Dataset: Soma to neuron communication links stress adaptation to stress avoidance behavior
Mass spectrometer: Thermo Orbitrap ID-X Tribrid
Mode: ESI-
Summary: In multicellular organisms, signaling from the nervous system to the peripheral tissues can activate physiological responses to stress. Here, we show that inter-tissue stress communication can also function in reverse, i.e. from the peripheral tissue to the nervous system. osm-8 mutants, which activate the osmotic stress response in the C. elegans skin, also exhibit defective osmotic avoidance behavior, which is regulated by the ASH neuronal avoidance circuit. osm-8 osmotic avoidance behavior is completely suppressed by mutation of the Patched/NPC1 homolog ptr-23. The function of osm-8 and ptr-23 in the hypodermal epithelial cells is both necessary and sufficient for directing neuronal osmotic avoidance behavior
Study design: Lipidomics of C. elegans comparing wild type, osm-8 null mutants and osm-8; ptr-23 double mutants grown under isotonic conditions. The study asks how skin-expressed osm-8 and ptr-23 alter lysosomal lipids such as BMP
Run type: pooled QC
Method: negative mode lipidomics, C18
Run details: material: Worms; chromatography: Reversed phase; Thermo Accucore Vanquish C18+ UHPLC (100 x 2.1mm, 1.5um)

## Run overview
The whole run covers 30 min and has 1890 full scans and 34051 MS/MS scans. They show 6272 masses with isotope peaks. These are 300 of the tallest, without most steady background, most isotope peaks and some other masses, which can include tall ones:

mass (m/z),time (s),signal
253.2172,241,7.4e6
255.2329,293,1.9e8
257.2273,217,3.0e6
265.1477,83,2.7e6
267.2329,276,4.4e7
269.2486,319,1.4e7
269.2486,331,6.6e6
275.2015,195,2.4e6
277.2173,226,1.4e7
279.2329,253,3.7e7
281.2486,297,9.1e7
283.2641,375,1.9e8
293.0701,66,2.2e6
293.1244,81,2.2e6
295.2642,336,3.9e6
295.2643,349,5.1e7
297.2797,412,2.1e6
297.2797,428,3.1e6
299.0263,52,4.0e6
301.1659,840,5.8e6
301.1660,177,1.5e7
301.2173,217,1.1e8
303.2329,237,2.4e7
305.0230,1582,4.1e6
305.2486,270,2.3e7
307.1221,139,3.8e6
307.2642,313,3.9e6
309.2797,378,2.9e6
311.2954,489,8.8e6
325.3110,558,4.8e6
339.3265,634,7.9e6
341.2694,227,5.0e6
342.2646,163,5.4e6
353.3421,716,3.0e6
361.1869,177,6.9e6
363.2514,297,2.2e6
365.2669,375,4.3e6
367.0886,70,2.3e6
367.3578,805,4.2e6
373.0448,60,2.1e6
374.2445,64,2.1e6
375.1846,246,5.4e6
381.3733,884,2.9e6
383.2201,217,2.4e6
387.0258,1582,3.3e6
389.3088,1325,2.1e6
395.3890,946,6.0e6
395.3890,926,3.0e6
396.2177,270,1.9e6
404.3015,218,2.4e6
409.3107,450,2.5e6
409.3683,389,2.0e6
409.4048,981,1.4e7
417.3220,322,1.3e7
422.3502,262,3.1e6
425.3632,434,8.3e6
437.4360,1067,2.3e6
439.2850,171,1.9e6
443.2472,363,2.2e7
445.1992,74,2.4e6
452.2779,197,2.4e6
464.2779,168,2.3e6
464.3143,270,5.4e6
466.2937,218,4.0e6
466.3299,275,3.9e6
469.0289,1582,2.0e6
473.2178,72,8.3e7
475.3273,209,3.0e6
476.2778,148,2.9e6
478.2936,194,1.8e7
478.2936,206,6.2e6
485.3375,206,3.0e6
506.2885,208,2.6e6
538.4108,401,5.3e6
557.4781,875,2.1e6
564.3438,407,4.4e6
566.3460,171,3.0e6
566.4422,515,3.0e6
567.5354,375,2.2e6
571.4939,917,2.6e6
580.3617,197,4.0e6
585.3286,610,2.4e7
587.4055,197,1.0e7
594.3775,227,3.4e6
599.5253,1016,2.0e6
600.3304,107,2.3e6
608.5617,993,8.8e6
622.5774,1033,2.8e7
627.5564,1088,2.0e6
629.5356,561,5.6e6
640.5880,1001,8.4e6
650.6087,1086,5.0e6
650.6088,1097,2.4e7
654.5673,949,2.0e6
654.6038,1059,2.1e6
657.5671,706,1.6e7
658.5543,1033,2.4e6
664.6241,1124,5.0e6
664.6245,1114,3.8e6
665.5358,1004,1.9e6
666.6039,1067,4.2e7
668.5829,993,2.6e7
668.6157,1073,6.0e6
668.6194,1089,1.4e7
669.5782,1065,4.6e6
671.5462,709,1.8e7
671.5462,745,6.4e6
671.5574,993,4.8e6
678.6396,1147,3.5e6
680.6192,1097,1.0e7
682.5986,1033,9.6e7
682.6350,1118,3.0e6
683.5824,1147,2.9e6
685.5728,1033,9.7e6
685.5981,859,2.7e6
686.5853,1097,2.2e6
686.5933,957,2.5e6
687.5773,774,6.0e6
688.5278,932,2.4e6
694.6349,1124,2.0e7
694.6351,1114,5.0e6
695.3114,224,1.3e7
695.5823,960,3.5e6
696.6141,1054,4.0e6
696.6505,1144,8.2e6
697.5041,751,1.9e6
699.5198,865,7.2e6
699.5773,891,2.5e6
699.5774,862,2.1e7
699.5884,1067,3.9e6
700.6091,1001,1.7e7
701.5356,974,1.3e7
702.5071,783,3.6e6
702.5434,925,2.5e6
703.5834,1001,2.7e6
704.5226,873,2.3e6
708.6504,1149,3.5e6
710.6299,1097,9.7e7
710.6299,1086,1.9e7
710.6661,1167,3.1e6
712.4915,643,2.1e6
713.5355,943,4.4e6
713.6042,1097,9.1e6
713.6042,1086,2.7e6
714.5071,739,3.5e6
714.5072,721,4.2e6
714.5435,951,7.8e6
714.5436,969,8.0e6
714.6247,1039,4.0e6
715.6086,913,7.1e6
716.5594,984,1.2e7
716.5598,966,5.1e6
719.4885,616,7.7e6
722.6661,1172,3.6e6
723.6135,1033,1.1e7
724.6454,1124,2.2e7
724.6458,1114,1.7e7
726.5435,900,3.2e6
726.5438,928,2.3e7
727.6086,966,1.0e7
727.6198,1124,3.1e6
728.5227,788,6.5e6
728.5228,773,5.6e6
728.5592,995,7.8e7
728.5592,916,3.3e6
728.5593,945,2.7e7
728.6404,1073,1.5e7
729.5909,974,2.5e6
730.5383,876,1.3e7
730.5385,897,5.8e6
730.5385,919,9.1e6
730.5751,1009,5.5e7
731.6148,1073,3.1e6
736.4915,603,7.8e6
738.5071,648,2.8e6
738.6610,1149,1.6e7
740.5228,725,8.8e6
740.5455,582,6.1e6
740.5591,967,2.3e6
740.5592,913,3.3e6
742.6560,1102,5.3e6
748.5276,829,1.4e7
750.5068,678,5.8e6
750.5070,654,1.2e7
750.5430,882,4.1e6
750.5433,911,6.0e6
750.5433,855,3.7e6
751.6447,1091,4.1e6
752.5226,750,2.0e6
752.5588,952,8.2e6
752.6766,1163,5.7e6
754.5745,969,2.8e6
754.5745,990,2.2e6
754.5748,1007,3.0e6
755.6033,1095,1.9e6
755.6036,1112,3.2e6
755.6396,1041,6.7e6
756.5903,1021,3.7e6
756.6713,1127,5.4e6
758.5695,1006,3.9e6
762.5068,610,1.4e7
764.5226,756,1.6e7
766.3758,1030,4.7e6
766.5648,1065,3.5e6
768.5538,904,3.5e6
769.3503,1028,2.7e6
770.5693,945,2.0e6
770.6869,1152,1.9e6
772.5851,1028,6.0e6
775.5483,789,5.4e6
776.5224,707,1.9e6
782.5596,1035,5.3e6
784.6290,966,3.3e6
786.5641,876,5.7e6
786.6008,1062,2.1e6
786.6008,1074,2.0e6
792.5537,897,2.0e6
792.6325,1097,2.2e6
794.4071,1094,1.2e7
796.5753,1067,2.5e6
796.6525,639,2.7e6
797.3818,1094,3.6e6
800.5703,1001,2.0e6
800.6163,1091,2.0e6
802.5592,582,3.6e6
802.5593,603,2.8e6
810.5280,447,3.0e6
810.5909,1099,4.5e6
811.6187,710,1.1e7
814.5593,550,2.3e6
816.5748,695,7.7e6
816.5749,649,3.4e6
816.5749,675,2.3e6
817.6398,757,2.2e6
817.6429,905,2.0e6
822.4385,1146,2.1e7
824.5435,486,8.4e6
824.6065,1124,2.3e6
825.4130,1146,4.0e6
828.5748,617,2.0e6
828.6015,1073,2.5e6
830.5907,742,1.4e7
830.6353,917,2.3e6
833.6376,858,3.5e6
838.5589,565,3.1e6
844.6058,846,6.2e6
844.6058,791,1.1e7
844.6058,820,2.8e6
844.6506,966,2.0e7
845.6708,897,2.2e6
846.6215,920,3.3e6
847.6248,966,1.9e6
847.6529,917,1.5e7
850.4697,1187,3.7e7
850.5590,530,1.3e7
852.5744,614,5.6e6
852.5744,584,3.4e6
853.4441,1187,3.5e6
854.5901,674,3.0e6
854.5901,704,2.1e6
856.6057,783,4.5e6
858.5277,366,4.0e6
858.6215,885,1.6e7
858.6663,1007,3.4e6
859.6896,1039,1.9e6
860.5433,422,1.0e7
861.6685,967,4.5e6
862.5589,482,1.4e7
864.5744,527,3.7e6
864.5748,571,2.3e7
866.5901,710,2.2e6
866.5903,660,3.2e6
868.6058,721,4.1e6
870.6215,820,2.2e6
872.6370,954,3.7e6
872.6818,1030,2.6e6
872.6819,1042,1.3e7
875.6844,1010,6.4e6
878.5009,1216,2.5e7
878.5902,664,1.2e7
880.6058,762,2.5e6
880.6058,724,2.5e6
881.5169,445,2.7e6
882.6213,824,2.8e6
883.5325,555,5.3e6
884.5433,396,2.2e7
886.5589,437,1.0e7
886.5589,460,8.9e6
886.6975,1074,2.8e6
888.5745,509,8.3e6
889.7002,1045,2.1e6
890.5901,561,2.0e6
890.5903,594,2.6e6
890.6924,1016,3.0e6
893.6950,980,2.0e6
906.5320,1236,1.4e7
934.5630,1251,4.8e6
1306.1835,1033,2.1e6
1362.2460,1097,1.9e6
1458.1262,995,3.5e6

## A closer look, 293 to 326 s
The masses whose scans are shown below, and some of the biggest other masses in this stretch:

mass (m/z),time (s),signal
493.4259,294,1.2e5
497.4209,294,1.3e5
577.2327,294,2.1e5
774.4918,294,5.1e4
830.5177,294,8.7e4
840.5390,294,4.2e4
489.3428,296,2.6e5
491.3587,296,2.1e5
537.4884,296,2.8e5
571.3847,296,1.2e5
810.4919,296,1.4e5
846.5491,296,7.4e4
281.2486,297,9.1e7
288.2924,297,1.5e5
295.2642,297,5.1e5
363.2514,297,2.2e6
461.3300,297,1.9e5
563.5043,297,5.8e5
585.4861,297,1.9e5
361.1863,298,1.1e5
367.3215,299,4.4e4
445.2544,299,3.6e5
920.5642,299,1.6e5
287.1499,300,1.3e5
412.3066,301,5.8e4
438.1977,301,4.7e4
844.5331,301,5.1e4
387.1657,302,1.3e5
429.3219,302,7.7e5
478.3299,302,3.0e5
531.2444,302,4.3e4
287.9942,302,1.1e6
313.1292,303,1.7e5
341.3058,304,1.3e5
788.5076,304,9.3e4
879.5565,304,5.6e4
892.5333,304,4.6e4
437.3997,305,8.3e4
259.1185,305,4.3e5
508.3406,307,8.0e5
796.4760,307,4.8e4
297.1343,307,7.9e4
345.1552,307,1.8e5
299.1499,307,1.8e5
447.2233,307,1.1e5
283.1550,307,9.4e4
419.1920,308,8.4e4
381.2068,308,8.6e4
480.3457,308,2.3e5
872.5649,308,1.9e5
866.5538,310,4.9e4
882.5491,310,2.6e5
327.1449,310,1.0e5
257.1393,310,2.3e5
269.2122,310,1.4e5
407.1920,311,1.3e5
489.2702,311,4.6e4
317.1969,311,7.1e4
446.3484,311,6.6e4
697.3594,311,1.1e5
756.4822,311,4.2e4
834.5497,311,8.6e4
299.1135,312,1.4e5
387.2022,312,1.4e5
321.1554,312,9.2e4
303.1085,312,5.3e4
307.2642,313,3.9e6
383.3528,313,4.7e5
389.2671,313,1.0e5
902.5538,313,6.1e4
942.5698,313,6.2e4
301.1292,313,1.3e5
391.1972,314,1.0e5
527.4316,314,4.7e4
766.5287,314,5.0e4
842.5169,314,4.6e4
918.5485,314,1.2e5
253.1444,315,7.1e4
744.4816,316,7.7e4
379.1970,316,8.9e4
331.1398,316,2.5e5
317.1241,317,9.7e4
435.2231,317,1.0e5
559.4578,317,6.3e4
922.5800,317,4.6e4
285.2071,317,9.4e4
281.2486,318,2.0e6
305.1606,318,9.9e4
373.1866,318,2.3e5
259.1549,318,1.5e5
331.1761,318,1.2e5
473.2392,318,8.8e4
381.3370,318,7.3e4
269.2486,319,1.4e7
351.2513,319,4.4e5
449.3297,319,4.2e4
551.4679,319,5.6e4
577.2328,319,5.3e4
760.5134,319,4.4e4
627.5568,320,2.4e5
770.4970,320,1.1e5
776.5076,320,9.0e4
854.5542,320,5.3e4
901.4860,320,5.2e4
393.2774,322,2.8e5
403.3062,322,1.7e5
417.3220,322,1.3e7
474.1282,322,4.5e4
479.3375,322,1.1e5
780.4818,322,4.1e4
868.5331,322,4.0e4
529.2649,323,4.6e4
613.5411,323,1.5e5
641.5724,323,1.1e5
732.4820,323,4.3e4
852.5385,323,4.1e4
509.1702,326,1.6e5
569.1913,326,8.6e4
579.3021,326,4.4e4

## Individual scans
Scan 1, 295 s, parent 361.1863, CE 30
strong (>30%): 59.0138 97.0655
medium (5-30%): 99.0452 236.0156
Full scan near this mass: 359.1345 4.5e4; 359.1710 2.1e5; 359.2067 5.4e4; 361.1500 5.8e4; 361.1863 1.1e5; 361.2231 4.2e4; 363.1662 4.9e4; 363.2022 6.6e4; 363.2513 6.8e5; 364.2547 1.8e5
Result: Fragments: 97.0655 C6H9O-, 59.0138 C2H3O2-. Ion formula C17H29O8-; adduct and structure open. Estimated probability 0.99.

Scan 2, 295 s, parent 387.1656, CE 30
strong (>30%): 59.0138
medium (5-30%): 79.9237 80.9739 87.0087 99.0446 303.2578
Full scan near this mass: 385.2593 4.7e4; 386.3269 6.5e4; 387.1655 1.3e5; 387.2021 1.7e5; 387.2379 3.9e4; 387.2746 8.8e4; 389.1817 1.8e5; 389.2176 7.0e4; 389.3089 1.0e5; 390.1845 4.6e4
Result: Fragments: 99.0446 C5H7O2-, 87.0087 C3H3O3-, 59.0138 C2H3O2-. Ion formula C18H27O9-; adduct and structure open. Estimated probability 0.98.

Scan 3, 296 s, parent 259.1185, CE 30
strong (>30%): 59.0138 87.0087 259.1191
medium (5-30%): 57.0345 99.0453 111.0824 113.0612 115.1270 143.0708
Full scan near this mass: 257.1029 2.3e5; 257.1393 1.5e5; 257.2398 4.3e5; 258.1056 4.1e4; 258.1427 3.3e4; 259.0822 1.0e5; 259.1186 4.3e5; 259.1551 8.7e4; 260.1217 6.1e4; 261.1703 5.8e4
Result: Peaks explained: 87.0087 C3H3O3-, 59.0138 C2H3O2-. Ion formula C12H19O6-; adduct and structure open. Estimated probability 1.00.

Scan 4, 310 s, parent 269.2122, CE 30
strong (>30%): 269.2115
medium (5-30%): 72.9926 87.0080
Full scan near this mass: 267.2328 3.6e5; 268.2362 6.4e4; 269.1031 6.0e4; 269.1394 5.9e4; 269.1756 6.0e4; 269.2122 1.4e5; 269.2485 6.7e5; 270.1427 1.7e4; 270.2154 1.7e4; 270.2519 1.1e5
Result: Best ion formula, uncertain: C16H29O3-. This scan alone may not settle the call. Estimated probability 0.83. The spectrum may be mixed.

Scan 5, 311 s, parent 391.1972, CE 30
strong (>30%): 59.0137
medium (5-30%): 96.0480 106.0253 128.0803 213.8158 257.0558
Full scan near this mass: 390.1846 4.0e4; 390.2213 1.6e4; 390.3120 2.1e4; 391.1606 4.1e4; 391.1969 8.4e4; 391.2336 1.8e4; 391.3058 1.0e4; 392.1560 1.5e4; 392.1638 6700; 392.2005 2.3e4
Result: Ion formula C18H31O9-; adduct and structure open. This scan alone may not settle the call. Much of the strong signal is not assigned to this ion.

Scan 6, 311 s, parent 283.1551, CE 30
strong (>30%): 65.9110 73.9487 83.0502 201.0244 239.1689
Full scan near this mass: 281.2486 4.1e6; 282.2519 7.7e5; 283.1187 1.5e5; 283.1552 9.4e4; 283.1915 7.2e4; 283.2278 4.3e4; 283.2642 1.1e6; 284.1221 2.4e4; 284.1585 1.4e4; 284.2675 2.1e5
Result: Best ion formula, uncertain: C15H23O5-. This scan alone may not settle the call. The spectrum may be mixed.

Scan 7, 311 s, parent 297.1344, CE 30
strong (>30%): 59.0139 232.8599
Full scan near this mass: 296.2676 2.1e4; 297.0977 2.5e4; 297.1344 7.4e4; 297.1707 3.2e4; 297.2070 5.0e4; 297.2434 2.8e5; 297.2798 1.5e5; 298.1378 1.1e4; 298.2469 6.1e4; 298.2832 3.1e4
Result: Best ion formula, uncertain: C15H21O6-. This scan alone may not settle the call. Estimated probability 0.71. The spectrum may be mixed.

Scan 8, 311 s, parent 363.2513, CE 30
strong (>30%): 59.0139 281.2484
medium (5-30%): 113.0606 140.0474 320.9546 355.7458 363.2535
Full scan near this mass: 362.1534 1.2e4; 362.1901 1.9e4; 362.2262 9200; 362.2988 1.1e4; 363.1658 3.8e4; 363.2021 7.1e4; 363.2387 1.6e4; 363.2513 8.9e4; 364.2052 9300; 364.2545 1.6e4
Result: Best ion formula, uncertain: C20H36NaO4-. Another ion of the same compound would help confirm this. Estimated probability 0.81. The spectrum may be mixed.

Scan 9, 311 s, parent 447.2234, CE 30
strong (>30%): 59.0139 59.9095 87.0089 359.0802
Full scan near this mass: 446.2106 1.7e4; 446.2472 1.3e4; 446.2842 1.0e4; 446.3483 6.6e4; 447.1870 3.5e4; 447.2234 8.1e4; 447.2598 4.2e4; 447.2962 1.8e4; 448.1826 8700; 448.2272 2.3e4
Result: Best ion formula, uncertain: C21H35O10-. Estimated probability 0.66. The spectrum may be mixed.

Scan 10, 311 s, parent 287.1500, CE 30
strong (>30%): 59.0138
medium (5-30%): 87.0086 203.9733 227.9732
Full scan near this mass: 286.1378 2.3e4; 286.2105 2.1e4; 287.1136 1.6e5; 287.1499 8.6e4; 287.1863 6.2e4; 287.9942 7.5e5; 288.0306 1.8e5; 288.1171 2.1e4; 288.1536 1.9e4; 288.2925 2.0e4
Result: Best ion formula, uncertain: C14H23O6-. Estimated probability 0.57. The spectrum may be mixed.

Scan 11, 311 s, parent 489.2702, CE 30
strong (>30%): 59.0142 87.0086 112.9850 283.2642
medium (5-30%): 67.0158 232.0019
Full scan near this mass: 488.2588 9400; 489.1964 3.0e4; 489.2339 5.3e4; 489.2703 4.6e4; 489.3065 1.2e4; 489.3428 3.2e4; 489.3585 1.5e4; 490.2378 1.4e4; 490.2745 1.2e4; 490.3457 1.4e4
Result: Best ion formula, uncertain: C24H41O10-. Another ion of the same compound would help confirm this. Estimated probability 0.63. The spectrum may be mixed.

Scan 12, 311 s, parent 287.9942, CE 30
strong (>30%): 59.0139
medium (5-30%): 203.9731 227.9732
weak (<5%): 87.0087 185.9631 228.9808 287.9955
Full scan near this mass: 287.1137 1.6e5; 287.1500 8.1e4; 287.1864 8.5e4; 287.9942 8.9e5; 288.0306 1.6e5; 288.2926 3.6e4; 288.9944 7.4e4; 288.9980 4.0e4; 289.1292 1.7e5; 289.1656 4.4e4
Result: Precursor loses C2H4O2 to 227.9732. Formula candidates: C8H8N3O5P2-, score 0.67. Top candidate: [M-H]- of C8H9N3O5P2.

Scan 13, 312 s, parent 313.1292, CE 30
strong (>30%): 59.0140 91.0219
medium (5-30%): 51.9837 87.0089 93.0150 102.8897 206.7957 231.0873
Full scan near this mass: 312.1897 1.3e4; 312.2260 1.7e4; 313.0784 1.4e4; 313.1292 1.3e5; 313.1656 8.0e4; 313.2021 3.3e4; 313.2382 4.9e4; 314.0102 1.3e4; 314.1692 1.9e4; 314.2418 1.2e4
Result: Best ion formula, uncertain: C15H21O7-. This scan alone may not settle the call. Estimated probability 0.82. The spectrum may be mixed.

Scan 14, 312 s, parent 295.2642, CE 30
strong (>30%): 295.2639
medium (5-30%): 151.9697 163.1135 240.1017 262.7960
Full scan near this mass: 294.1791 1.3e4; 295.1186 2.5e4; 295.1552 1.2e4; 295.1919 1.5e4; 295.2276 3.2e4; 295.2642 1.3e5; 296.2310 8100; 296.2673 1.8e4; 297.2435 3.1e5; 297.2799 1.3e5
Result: Best ion formula, uncertain: C19H35O2-. This scan alone may not settle the call.

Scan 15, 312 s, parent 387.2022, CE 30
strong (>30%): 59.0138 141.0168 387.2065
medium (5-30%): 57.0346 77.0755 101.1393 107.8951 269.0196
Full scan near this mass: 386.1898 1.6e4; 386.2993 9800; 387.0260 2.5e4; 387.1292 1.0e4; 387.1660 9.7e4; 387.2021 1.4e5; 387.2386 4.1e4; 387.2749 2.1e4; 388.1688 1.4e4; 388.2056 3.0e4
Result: Best ion formula, uncertain: C19H31O8-. This scan alone may not settle the call. The spectrum may be mixed.

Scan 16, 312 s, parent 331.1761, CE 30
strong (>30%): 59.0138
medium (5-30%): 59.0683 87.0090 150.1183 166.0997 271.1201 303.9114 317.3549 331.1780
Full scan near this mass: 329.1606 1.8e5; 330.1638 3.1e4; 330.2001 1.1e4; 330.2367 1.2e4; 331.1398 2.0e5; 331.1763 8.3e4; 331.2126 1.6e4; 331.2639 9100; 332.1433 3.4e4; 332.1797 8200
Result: Best ion formula, uncertain: C16H27O7-. This scan alone may not settle the call. Estimated probability 0.90. The spectrum may be mixed.

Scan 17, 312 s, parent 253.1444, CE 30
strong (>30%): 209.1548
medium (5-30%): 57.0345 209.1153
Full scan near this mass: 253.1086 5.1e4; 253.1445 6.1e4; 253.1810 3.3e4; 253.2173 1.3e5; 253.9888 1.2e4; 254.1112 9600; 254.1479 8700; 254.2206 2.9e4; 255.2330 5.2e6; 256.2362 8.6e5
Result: Precursor loses CO2 to 209.1548. Tentatively C=C1C(=O)OC(CCCCCCCC)C1C(=O)O or a related isomer (C14H22O4, [M-H]-). Estimated probability 0.62. The spectrum may be mixed.
Structure candidates for C14H22O4 [M-H]-, most likely first:
- C=C1C(=O)OC(CCCCCCCC)C1C(=O)O: 0.28
- 2,11-dimethylidenedodecanedioic acid, C=C(CCCCCCCCC(=C)C(=O)O)C(=O)O: 0.04
- something else: 0.68

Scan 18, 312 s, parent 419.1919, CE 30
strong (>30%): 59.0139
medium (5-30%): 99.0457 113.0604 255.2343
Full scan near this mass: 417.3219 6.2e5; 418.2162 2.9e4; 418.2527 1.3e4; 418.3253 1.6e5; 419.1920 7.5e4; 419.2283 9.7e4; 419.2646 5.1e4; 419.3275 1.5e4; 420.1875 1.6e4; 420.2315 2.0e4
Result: Best ion formula, uncertain: C19H31O10-. Estimated probability 0.84. The spectrum may be mixed.

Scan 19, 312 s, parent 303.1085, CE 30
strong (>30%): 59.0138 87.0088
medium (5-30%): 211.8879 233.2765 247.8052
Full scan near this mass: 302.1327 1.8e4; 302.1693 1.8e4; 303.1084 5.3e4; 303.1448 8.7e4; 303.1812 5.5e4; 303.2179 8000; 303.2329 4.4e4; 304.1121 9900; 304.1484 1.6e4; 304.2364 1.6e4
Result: Best ion formula, uncertain: C13H19O8-. Estimated probability 0.64. The spectrum may be mixed.

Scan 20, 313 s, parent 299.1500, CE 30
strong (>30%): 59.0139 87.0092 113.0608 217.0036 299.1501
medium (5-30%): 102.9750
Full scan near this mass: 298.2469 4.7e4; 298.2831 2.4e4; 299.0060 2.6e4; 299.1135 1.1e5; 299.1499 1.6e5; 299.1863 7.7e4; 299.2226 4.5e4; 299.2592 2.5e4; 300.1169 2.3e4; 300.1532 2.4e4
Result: Best ion formula, uncertain: C15H23O6-. Another ion of the same compound would help confirm this. Estimated probability 0.89. The spectrum may be mixed.

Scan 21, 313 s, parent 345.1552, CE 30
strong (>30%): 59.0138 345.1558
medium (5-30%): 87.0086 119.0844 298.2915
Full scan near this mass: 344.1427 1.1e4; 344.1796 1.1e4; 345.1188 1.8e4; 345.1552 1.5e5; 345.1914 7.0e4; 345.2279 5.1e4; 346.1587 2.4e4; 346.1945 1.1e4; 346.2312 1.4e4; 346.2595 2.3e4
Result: Peaks explained: 87.0086 C3H3O3-, 59.0138 C2H3O2-. Best ion formula, uncertain: C16H25O8-. Estimated probability 0.87.

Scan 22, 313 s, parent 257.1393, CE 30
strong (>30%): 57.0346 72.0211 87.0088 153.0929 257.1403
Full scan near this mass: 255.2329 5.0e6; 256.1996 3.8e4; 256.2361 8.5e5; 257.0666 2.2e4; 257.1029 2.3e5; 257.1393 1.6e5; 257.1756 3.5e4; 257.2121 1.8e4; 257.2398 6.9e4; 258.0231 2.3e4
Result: Best ion formula, uncertain: C13H21O5-. Estimated probability 0.89. The spectrum may be mixed.

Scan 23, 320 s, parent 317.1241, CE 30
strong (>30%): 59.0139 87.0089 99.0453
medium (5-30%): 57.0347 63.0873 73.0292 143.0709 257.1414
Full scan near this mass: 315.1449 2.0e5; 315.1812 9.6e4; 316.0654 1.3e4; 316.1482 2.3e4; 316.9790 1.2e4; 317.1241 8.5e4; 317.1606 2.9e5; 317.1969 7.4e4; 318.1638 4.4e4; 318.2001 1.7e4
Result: Assigned product ions: 99.0453 C5H7O2-, 59.0139 C2H3O2-. Best ion formula, uncertain: C14H21O8-. Estimated probability 0.57. The spectrum may be mixed.

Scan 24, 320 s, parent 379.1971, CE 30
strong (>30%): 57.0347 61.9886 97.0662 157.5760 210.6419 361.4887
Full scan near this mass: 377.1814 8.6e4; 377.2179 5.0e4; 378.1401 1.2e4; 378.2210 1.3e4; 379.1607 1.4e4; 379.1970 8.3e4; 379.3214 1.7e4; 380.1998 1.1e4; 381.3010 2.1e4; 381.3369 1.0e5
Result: Best ion formula, uncertain: C17H31O9-. This scan alone may not settle the call. Much of the strong signal is not assigned to this ion.

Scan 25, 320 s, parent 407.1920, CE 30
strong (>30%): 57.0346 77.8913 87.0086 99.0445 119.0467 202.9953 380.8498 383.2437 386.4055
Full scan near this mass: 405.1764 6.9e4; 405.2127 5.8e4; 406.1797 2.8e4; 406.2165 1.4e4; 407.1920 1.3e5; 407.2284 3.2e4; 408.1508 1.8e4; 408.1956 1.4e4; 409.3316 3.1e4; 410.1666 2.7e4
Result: Best ion formula, uncertain: C18H31O10-. This scan alone may not settle the call. Much of the strong signal is not assigned to this ion.

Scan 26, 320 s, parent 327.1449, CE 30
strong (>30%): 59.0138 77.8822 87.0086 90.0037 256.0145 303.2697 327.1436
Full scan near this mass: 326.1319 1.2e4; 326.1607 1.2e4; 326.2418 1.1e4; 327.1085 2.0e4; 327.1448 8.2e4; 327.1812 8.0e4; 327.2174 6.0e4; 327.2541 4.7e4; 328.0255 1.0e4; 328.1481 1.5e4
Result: Best ion formula, uncertain: C16H23O7-. This scan alone may not settle the call. The spectrum may be mixed.

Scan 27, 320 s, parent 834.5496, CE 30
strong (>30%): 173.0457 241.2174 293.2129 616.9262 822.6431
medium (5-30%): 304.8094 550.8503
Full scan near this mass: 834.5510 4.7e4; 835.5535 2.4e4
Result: Best ion formula, uncertain: C43H81NO12P-. Estimated probability 0.69. Likely class: Glycerophospholipids. This scan alone may not settle the call.

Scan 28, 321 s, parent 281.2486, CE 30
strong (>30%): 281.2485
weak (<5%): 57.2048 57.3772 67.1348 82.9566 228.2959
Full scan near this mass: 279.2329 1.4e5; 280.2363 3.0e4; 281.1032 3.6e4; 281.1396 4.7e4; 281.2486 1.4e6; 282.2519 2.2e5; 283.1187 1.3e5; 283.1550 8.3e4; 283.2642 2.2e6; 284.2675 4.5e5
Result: Best ion formula, uncertain: C18H33O2-. This scan alone may not settle the call.

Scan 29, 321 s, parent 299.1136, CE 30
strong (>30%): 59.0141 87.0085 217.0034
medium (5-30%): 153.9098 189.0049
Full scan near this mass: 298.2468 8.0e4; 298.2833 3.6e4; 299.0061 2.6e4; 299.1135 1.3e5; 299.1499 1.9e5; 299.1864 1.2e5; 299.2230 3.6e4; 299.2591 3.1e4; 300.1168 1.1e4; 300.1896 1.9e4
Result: Best ion formula, uncertain: C14H19O7-. Another ion of the same compound would help confirm this. The spectrum may be mixed.

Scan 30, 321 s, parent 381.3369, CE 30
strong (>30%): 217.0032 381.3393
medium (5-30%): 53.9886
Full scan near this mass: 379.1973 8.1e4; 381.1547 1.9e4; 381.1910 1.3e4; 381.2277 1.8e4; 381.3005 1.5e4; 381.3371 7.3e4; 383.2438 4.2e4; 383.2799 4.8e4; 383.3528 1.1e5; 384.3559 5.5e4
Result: Best ion formula, uncertain: C24H45O3-. This scan alone may not settle the call.

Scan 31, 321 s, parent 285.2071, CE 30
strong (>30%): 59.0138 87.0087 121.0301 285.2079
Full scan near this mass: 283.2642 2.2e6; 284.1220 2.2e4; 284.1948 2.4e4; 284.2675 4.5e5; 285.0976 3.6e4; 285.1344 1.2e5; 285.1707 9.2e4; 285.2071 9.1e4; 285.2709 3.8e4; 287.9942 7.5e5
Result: Assigned product ions: 121.0301 C7H5O2-, 87.0087 C3H3O3-, 59.0138 C2H3O2-. Ion formula C16H29O4-; adduct and structure open. Estimated probability 1.00.

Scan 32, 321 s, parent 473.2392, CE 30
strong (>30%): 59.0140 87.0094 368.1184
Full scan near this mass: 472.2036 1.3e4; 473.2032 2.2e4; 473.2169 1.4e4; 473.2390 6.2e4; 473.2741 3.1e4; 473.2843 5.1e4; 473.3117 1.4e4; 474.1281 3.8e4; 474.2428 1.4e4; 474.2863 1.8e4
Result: Best ion formula, uncertain: C23H37O10-. This scan alone may not settle the call. Estimated probability 0.83. The spectrum may be mixed.

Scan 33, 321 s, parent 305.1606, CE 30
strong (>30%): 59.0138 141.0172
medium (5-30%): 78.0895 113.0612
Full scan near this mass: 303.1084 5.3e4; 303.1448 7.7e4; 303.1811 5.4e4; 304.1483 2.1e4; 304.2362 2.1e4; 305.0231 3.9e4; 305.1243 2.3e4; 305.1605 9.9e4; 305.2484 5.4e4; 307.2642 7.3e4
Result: Best ion formula, uncertain: C14H25O7-. Another ion of the same compound would help confirm this. Estimated probability 0.81. The spectrum may be mixed.

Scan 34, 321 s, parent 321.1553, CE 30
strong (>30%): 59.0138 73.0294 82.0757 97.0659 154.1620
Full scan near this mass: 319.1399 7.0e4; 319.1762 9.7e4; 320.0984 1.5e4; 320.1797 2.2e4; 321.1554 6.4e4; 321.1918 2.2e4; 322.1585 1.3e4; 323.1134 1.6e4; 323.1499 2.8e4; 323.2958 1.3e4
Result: Best ion formula, uncertain: C14H25O8-. Estimated probability 0.72.

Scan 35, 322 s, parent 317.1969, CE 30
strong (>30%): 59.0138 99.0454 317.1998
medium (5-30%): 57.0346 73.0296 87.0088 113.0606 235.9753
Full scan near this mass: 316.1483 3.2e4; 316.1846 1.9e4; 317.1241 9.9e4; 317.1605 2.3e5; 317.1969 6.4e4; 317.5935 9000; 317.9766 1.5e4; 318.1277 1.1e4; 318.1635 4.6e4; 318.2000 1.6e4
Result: Ion formula C16H29O6-; adduct and structure open. Estimated probability 0.98.

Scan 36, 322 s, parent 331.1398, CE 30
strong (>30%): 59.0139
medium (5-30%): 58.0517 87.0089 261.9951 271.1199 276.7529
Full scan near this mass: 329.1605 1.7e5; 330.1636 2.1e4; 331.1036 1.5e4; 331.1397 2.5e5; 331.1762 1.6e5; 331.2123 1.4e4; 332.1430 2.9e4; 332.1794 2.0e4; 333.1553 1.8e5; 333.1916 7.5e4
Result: Ion formula C15H23O8-; adduct and structure open. Estimated probability 0.99.

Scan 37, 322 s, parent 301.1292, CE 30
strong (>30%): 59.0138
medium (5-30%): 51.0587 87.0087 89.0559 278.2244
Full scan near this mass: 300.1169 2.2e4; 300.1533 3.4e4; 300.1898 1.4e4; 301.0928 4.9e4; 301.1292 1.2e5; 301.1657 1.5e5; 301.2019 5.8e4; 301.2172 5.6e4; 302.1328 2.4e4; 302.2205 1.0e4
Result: Best ion formula, uncertain: C14H21O7-. Estimated probability 0.64. The spectrum may be mixed.

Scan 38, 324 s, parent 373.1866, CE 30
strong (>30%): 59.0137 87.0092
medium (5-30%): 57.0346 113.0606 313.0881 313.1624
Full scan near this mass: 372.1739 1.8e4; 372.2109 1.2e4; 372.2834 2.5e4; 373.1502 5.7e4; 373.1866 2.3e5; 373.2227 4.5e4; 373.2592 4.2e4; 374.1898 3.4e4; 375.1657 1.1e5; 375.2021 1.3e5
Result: Ion formula C18H29O8-; adduct and structure open. Estimated probability 0.98.

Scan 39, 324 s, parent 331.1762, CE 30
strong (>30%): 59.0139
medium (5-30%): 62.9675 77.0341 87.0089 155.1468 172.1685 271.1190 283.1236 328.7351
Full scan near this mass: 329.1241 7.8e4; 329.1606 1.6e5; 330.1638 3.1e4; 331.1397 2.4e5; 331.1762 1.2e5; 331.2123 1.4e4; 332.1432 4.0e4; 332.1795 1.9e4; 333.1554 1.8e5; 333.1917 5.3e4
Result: Ion formula C16H27O7-; adduct and structure open. This scan alone may not settle the call. Estimated probability 0.96. The spectrum may be mixed.

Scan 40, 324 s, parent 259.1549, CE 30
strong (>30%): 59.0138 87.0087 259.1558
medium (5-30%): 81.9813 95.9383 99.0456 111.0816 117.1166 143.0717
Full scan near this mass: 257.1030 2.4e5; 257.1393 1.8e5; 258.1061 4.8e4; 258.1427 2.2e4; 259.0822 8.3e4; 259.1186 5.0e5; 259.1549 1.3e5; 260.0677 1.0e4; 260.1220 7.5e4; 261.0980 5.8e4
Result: Ion formula C13H23O5-; adduct and structure open. Estimated probability 1.00.

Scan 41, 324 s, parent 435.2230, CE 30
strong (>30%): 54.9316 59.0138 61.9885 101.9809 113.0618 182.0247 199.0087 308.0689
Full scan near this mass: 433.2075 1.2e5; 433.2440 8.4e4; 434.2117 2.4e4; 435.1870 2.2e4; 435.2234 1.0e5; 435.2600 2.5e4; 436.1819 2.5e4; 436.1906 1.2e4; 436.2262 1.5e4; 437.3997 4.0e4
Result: Best ion formula, uncertain: C20H35O10-. Much of the strong signal is not assigned to this ion.

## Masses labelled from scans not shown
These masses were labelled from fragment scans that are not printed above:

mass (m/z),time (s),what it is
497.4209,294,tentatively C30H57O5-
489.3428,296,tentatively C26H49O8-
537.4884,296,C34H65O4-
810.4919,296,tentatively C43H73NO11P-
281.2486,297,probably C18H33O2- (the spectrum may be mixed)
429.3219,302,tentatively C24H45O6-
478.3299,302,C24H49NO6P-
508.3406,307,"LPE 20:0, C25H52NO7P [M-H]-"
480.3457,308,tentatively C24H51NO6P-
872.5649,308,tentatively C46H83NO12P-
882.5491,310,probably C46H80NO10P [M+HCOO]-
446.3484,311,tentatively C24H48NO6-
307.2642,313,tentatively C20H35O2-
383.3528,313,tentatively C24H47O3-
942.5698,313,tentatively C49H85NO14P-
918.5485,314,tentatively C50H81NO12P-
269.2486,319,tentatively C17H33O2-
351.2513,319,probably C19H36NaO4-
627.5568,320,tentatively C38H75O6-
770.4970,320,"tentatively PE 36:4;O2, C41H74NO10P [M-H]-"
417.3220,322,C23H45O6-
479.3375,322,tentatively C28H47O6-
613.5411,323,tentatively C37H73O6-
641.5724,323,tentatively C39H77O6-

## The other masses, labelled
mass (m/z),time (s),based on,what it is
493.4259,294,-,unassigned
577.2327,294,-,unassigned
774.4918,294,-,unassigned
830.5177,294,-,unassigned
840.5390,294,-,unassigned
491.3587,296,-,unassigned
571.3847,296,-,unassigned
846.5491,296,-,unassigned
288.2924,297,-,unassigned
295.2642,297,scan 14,tentatively C19H35O2-
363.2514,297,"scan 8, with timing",probably [M-H+CH3COONa]- of the molecule that gives 281.2486 (C18H34O2)
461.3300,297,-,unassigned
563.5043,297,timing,probably [2M-H]- of the molecule that gives 281.2486 (C18H34O2)
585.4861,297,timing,probably [2M+Na-2H]- of the molecule that gives 281.2486 (C18H34O2)
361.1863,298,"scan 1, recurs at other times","C17H29O8- (perhaps background, or a peak's tail)"
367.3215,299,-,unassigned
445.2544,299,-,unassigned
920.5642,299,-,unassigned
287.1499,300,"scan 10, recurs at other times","tentatively C14H23O6- (the spectrum may be mixed) (perhaps background, or a peak's tail)"
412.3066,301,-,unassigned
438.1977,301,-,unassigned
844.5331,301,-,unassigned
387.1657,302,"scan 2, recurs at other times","C18H27O9- (perhaps background, or a peak's tail)"
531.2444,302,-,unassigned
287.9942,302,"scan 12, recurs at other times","unassigned (perhaps background, or a peak's tail)"
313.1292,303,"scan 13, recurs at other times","tentatively C15H21O7- (the spectrum may be mixed) (perhaps background, or a peak's tail)"
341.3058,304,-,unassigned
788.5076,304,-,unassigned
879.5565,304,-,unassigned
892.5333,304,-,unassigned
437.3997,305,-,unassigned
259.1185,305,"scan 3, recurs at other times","C12H19O6- (perhaps background, or a peak's tail)"
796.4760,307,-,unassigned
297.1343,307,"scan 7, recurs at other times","tentatively C15H21O6- (the spectrum may be mixed) (perhaps background, or a peak's tail)"
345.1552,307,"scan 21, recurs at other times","tentatively C16H25O8- (perhaps background, or a peak's tail)"
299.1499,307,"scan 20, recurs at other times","tentatively C15H23O6- (the spectrum may be mixed) (perhaps background, or a peak's tail)"
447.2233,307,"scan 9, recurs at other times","tentatively C21H35O10- (the spectrum may be mixed) (perhaps background, or a peak's tail)"
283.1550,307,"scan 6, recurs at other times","tentatively C15H23O5- (the spectrum may be mixed) (perhaps background, or a peak's tail)"
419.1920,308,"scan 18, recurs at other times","tentatively C19H31O10- (the spectrum may be mixed) (perhaps background, or a peak's tail)"
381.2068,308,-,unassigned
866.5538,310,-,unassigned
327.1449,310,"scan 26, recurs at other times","tentatively C16H23O7- (the spectrum may be mixed) (perhaps background, or a peak's tail)"
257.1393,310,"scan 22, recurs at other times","tentatively C13H21O5- (the spectrum may be mixed) (perhaps background, or a peak's tail)"
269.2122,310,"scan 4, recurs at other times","tentatively C16H29O3- (the spectrum may be mixed) (perhaps background, or a peak's tail)"
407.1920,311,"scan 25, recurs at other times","tentatively C18H31O10- (the spectrum may be mixed) (perhaps background, or a peak's tail)"
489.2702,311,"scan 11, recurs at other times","tentatively C24H41O10- (the spectrum may be mixed) (perhaps background, or a peak's tail)"
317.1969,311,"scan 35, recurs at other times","C16H29O6- (perhaps background, or a peak's tail)"
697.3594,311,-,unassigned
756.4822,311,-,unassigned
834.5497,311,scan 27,tentatively C43H81NO12P-
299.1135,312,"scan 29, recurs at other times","tentatively C14H19O7- (the spectrum may be mixed) (perhaps background, or a peak's tail)"
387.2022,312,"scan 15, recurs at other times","tentatively C19H31O8- (the spectrum may be mixed) (perhaps background, or a peak's tail)"
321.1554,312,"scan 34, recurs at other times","tentatively C14H25O8- (perhaps background, or a peak's tail)"
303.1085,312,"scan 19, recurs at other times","tentatively C13H19O8- (the spectrum may be mixed) (perhaps background, or a peak's tail)"
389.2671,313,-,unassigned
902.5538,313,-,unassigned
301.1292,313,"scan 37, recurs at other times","tentatively C14H21O7- (the spectrum may be mixed) (perhaps background, or a peak's tail)"
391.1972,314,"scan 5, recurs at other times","probably C18H31O9- (the spectrum may be mixed) (perhaps background, or a peak's tail)"
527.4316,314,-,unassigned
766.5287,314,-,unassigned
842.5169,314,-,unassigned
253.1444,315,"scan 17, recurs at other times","tentatively C=C1C(=O)OC(CCCCCCCC)C1C(=O)O or an isomer, C14H22O4 [M-H]- (the spectrum may be mixed) (perhaps background, or a peak's tail)"
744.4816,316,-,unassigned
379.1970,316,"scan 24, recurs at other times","tentatively C17H31O9- (the spectrum may be mixed) (perhaps background, or a peak's tail)"
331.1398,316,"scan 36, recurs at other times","C15H23O8- (perhaps background, or a peak's tail)"
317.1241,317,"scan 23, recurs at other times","tentatively C14H21O8- (the spectrum may be mixed) (perhaps background, or a peak's tail)"
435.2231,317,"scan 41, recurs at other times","tentatively C20H35O10- (the spectrum may be mixed) (perhaps background, or a peak's tail)"
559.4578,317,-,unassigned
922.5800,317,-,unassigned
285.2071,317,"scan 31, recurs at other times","C16H29O4- (perhaps background, or a peak's tail)"
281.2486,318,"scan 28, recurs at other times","tentatively C18H33O2- (perhaps background, or a peak's tail)"
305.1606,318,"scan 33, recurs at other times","tentatively C14H25O7- (the spectrum may be mixed) (perhaps background, or a peak's tail)"
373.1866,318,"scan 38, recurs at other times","C18H29O8- (perhaps background, or a peak's tail)"
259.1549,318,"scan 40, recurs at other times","C13H23O5- (perhaps background, or a peak's tail)"
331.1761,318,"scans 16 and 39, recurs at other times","tentatively C16H27O7- (the spectrum may be mixed) (perhaps background, or a peak's tail)"
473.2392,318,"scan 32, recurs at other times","tentatively C23H37O10- (the spectrum may be mixed) (perhaps background, or a peak's tail)"
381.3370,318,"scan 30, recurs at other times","tentatively C24H45O3- (perhaps background, or a peak's tail)"
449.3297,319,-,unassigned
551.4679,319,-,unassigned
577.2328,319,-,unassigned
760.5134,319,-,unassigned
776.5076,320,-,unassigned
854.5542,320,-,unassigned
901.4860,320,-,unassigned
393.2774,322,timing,probably [M+Cl]- of the molecule that gives 417.3220 (C21H42O4)
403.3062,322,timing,probably [M+HCOO]- of the molecule that gives 417.3220 (C21H42O4)
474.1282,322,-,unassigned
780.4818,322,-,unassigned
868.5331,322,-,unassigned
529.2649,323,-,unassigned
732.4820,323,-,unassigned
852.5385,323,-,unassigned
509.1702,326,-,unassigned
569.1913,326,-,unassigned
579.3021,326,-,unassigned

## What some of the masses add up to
- At 297 s, 4 masses probably come from one molecule, C18H34O2: 281.2486 [M-H]-, 363.2514 [M-H+CH3COONa]-, 563.5043 [2M-H]- and 585.4861 [2M+Na-2H]-.
- At 322 s, 3 masses probably come from one molecule, C21H42O4: 417.3220 [M+CH3COO]-, 403.3062 [M+HCOO]- and 393.2774 [M+Cl]-.